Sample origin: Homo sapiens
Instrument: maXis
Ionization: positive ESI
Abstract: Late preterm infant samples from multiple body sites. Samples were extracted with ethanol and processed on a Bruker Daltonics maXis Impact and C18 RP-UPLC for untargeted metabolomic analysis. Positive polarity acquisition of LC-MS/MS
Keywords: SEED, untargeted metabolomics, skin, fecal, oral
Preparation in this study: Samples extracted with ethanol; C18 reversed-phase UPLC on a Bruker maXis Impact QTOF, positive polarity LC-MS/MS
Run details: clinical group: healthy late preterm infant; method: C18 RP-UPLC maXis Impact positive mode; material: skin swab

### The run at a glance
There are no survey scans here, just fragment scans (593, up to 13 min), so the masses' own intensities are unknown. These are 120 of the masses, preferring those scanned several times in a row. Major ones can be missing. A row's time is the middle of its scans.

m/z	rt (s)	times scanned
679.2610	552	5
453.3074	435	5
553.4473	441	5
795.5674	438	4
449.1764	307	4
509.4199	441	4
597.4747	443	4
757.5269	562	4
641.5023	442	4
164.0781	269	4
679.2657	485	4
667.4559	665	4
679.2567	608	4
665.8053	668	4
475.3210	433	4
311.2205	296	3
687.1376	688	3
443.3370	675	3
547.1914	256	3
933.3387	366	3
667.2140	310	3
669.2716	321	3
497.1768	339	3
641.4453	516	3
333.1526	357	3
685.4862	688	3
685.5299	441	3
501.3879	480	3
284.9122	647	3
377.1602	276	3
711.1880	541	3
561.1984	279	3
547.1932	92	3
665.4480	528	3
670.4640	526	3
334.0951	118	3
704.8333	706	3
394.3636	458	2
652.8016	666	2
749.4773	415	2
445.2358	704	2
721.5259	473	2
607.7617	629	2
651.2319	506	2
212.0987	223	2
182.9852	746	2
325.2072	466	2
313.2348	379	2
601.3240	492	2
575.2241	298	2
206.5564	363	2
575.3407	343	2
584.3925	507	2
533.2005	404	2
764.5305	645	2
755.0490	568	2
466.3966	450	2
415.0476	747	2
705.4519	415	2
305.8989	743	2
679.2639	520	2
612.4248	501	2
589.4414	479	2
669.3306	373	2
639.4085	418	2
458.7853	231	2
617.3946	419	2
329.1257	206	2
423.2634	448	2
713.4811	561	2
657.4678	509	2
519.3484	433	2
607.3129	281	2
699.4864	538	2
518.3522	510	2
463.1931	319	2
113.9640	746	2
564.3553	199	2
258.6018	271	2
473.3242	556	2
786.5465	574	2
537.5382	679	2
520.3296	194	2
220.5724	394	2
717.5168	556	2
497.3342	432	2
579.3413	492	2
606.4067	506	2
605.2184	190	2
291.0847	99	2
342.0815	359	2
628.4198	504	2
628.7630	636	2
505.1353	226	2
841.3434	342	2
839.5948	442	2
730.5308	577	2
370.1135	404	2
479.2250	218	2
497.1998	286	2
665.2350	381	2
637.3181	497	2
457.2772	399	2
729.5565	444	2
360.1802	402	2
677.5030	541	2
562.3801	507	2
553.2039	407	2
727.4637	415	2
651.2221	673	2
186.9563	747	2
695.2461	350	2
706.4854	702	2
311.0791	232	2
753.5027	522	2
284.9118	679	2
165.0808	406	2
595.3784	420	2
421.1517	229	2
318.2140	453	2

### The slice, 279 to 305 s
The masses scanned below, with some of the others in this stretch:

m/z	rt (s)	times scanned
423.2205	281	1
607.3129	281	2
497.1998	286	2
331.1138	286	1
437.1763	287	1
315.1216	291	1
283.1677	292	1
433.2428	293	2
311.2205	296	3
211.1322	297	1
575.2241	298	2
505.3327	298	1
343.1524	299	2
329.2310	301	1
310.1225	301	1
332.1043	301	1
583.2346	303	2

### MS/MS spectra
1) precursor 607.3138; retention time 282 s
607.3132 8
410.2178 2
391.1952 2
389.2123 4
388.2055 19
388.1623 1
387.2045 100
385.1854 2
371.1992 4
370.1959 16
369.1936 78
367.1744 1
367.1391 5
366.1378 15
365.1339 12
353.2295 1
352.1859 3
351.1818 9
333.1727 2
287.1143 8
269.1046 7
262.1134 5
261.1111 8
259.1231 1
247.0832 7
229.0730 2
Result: Likely formula C33H42N4O7 ([M+H]+, ion C33H43N4O7+). This scan alone may not settle the call. Estimated probability 0.74.
Peak formulas, by exact mass:
- 607.3132: C33H43N4O7+ (precursor)
- 366.1378: C21H20NO5+
- 365.1339: C17H21N2O7+

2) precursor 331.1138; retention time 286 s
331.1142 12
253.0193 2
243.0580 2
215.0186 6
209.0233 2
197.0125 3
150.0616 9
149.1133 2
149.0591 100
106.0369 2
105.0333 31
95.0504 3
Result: Likely formula C16H20O6 ([M+Na]+, ion C16H20NaO6+). Estimated probability 0.84.
Candidates for C16H20O6 [M+Na]+, with the chance of each:
- 2-[2-(2-prop-2-enoyloxyethoxy)ethoxy]ethyl benzoate, C=CC(=O)OCCOCCOCCOC(=O)c1ccccc1 (9%)
- CCOC(=O)CC1(C2(c3ccccc3)OCCO2)OCCO1 (8%)
- something else (83%)
Peak formulas, by exact mass:
- 331.1142: C16H20NaO6+ (precursor)
- 105.0333: C7H5O+

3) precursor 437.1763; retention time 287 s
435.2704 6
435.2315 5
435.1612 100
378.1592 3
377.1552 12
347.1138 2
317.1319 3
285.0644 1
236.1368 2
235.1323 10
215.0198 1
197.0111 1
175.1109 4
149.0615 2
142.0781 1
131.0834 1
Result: Likely formula C20H30O9 ([M+Na]+, ion C20H30NaO9+).

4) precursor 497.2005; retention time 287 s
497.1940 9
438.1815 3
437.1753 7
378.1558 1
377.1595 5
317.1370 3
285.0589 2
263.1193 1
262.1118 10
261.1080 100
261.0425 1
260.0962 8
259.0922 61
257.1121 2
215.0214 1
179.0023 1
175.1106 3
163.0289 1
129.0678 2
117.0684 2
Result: Likely formula C22H34O11 ([M+Na]+, ion C22H34NaO11+). This scan alone may not settle the call. Estimated probability 0.92.
Peak formulas, by exact mass:
- 437.1753: C20H30NaO9+ (loss of C2H4O2)
- 261.1080: C13H18NaO4+
- 259.0922: C13H16NaO4+

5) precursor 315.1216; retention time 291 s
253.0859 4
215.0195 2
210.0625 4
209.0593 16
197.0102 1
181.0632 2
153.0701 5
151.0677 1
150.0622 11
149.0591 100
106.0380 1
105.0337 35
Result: Likely formula C18H18O5 ([M+H]+, ion C18H19O5+). This scan alone may not settle the call. Estimated probability 0.85.
Peak formulas, by exact mass:
- 209.0593: C14H9O2+
- 153.0701: C12H9+
- 149.0591: C9H9O2+
- 105.0337: C7H5O+

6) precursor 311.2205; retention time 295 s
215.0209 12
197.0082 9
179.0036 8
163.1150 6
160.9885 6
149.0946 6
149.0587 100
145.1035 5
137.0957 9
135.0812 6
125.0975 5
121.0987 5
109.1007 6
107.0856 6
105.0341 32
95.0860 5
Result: Likely formula C18H30O4 ([M+H]+, ion C18H31O4+). Estimated probability 0.75.
Peak formulas, by exact mass:
- 149.0946: C10H13O+
- 149.0587: C9H9O2+
- 137.0957: C9H13O+
- 135.0812: C9H11O+
- 125.0975: C8H13O+
- 109.1007: C8H13+
- 107.0856: C8H11+
- 105.0341: C7H5O+
- 95.0860: C7H11+

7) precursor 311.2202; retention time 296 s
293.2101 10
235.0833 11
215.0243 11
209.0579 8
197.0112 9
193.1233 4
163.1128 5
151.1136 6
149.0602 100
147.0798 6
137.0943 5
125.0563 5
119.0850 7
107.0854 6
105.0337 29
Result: Likely formula C18H30O4 ([M+H]+, ion C18H31O4+). Estimated probability 0.77.
Peak formulas, by exact mass:
- 293.2101: C18H29O3+ (loss of H2O)
- 193.1233: C12H17O2+
- 163.1128: C11H15O+
- 151.1136: C10H15O+
- 149.0602: C9H9O2+
- 147.0798: C10H11O+
- 119.0850: C9H11+
- 107.0854: C8H11+
- 105.0337: C7H5O+

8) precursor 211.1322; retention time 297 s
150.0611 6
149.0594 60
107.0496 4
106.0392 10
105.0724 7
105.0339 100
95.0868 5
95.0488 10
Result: Likely formula C12H18O3 ([M+H]+, ion C12H19O3+). This scan alone may not settle the call. Estimated probability 0.72.
Peak formulas, by exact mass:
- 149.0594: C9H9O2+
- 107.0496: C7H7O+
- 105.0339: C7H5O+
- 95.0868: C7H11+
- 95.0488: C6H7O+

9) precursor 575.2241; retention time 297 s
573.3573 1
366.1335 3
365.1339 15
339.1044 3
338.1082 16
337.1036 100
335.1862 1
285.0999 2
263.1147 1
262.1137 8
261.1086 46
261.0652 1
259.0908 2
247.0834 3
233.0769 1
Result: Tentative composition C31H36NaO9+. Estimated probability 0.60.
Peak formulas, by exact mass:
- 365.1339: C20H22NaO5+
- 337.1036: C18H18NaO5+
- 261.1086: C13H18NaO4+

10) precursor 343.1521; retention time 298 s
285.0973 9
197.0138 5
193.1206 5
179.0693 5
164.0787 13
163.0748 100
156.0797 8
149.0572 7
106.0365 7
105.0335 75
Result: [M+H]+ of C20H22O5; best candidate, uncertain: Di(propylene glycol) dibenzoate, CC(COCC(C)OC(=O)c1ccccc1)OC(=O)c1ccccc1. Estimated probability 0.60. Likely class: Benzene and substituted derivatives.
Candidates for C20H22O5 [M+H]+, with the chance of each:
- Di(propylene glycol) dibenzoate, CC(COCC(C)OC(=O)c1ccccc1)OC(=O)c1ccccc1 (60%)
- 2-(2-benzoyloxypropoxy)propyl benzoate, CC(COC(=O)c1ccccc1)OCC(C)OC(=O)c1ccccc1 (11%)
- 3-(3-benzoyloxypropoxy)propyl benzoate, O=C(OCCCOCCCOC(=O)c1ccccc1)c1ccccc1 (10%)
- 2-(1-benzoyloxypropan-2-yloxy)propyl benzoate, CC(COC(=O)c1ccccc1)OC(C)COC(=O)c1ccccc1 (9%)
- something else (10%)
Peak formulas, by exact mass:
- 193.1206: C12H17O2+
- 179.0693: C10H11O3+
- 163.0748: C10H11O2+
- 105.0335: C7H5O+

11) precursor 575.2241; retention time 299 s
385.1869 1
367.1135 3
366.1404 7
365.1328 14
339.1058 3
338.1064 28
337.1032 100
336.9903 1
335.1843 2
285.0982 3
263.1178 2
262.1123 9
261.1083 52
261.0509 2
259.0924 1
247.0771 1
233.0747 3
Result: Tentative composition C31H36NaO9+. Estimated probability 0.60.
Peak formulas, by exact mass:
- 365.1328: C20H22NaO5+
- 337.1032: C18H18NaO5+
- 261.1083: C13H18NaO4+

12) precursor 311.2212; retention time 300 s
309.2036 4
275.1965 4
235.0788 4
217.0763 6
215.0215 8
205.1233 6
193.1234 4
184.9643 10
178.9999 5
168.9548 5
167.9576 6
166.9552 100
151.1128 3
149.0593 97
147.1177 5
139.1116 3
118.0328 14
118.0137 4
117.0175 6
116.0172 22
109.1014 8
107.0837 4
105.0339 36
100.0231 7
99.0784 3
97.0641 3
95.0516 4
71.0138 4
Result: Tentative composition C18H31O4+. This scan alone may not settle the call. Much of the strong signal is not assigned to this ion.

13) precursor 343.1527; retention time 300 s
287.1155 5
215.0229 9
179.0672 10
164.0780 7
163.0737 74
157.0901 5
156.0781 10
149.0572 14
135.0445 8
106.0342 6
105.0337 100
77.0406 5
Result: [M+H]+ of C20H22O5; best candidate, uncertain: Di(propylene glycol) dibenzoate, CC(COCC(C)OC(=O)c1ccccc1)OC(=O)c1ccccc1. Estimated probability 0.58.
Candidates for C20H22O5 [M+H]+, with the chance of each:
- Di(propylene glycol) dibenzoate, CC(COCC(C)OC(=O)c1ccccc1)OC(=O)c1ccccc1 (58%)
- 2-(2-benzoyloxypropoxy)propyl benzoate, CC(COC(=O)c1ccccc1)OCC(C)OC(=O)c1ccccc1 (11%)
- 3-(3-benzoyloxypropoxy)propyl benzoate, O=C(OCCCOCCCOC(=O)c1ccccc1)c1ccccc1 (10%)
- 2-(1-benzoyloxypropan-2-yloxy)propyl benzoate, CC(COC(=O)c1ccccc1)OC(C)COC(=O)c1ccccc1 (9%)
- something else (12%)
Peak formulas, by exact mass:
- 163.0737: C10H11O2+
- 135.0445: C8H7O2+
- 105.0337: C7H5O+
- 77.0406: C6H5+

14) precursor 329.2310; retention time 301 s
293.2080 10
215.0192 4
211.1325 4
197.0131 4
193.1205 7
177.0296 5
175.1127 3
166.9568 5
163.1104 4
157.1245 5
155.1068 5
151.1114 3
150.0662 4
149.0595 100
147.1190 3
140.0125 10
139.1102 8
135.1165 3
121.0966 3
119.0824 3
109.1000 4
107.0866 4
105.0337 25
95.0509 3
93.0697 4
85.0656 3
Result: Tentatively the lipid FA 18:2;O3 (C18H32O5, [M+H]+). This scan alone may not settle the call. Estimated probability 0.52.
Peak formulas, by exact mass:
- 211.1325: C12H19O3+
- 157.1245: C9H17O2+
- 155.1068: C9H15O2+
- 149.0595: C9H9O2+
- 139.1102: C9H15O+
- 109.1000: C8H13+
- 107.0866: C8H11+
- 105.0337: C7H5O+
- 93.0697: C7H9+

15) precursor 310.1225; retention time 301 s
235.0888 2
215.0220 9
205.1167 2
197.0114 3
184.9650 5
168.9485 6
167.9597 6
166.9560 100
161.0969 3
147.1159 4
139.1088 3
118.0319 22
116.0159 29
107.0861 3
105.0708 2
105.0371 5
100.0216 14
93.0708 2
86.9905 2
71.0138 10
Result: Tentative composition C12H25NO4PS+. Estimated probability 0.67.
Candidates for C12H24NO4PS [M+H]+, with the chance of each:
- CCCCOP(=O)(OCCCC)SC=CC(=O)NC (in silico) (13%)
- something else (87%)
Peak formulas, by exact mass:
- 166.9560: C3H4O4PS+
- 118.0319: C4H8NOS+
- 116.0159: C4H6NOS+
- 105.0371: C4H9OS+
- 100.0216: C4H6NS+

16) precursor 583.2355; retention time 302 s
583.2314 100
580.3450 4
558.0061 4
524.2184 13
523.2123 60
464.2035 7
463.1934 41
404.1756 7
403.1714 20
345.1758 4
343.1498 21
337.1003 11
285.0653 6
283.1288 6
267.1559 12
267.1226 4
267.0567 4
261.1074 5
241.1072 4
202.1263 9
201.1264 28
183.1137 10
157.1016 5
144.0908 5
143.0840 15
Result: Likely formula C26H40O13 ([M+Na]+, ion C26H40NaO13+). Estimated probability 0.70.
Peak formulas, by exact mass:
- 583.2314: C26H40NaO13+ (precursor)
- 523.2123: C24H36NaO11+ (loss of C2H4O2)
- 403.1714: C20H28NaO7+
- 345.1758: C13H29O10+
- 343.1498: C18H24NaO5+
- 337.1003: C9H21O13+
- 283.1288: C16H20NaO3+
- 267.1559: C13H24NaO4+
- 261.1074: C13H18NaO4+
- 157.1016: C12H13+

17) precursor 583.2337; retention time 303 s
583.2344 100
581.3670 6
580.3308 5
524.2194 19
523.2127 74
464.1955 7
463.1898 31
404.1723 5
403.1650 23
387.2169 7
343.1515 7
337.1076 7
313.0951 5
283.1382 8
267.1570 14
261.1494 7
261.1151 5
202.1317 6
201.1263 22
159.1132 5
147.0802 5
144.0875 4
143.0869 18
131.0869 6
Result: Likely formula C26H40O13 ([M+Na]+, ion C26H40NaO13+). Estimated probability 0.70.
Peak formulas, by exact mass:
- 583.2344: C26H40NaO13+ (precursor)
- 523.2127: C24H36NaO11+ (loss of C2H4O2)
- 463.1898: C22H32NaO9+
- 403.1650: C18H27O10+
- 343.1515: C18H24NaO5+
- 337.1076: C11H22NaO10+
- 313.0951: C14H17O8+
- 283.1382: C11H23O8+
- 261.1151: C15H17O4+
- 143.0869: C11H11+
- 131.0869: C10H11+

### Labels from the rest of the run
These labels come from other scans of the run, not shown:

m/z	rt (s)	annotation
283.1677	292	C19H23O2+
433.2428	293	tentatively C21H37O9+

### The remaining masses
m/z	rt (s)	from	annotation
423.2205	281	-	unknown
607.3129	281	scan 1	probably C33H42N4O7 [M+H]+
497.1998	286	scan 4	probably C22H34O11 [M+Na]+
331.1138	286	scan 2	probably C16H20O6 [M+Na]+
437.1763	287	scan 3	probably C20H30O9 [M+Na]+
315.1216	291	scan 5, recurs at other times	probably C18H18O5 [M+H]+ (perhaps background, or a peak's tail)
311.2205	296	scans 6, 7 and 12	probably C18H30O4 [M+H]+
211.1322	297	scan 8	probably C12H18O3 [M+H]+
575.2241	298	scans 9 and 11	tentatively C31H36NaO9+
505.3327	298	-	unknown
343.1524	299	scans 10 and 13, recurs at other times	tentatively Di(propylene glycol) dibenzoate, C20H22O5 [M+H]+, usually a lab contaminant (perhaps background, or a peak's tail)
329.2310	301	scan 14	tentatively FA 18:2;O3, C18H32O5 [M+H]+
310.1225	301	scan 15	tentatively C12H25NO4PS+
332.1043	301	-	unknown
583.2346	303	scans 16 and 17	probably C26H40O13 [M+Na]+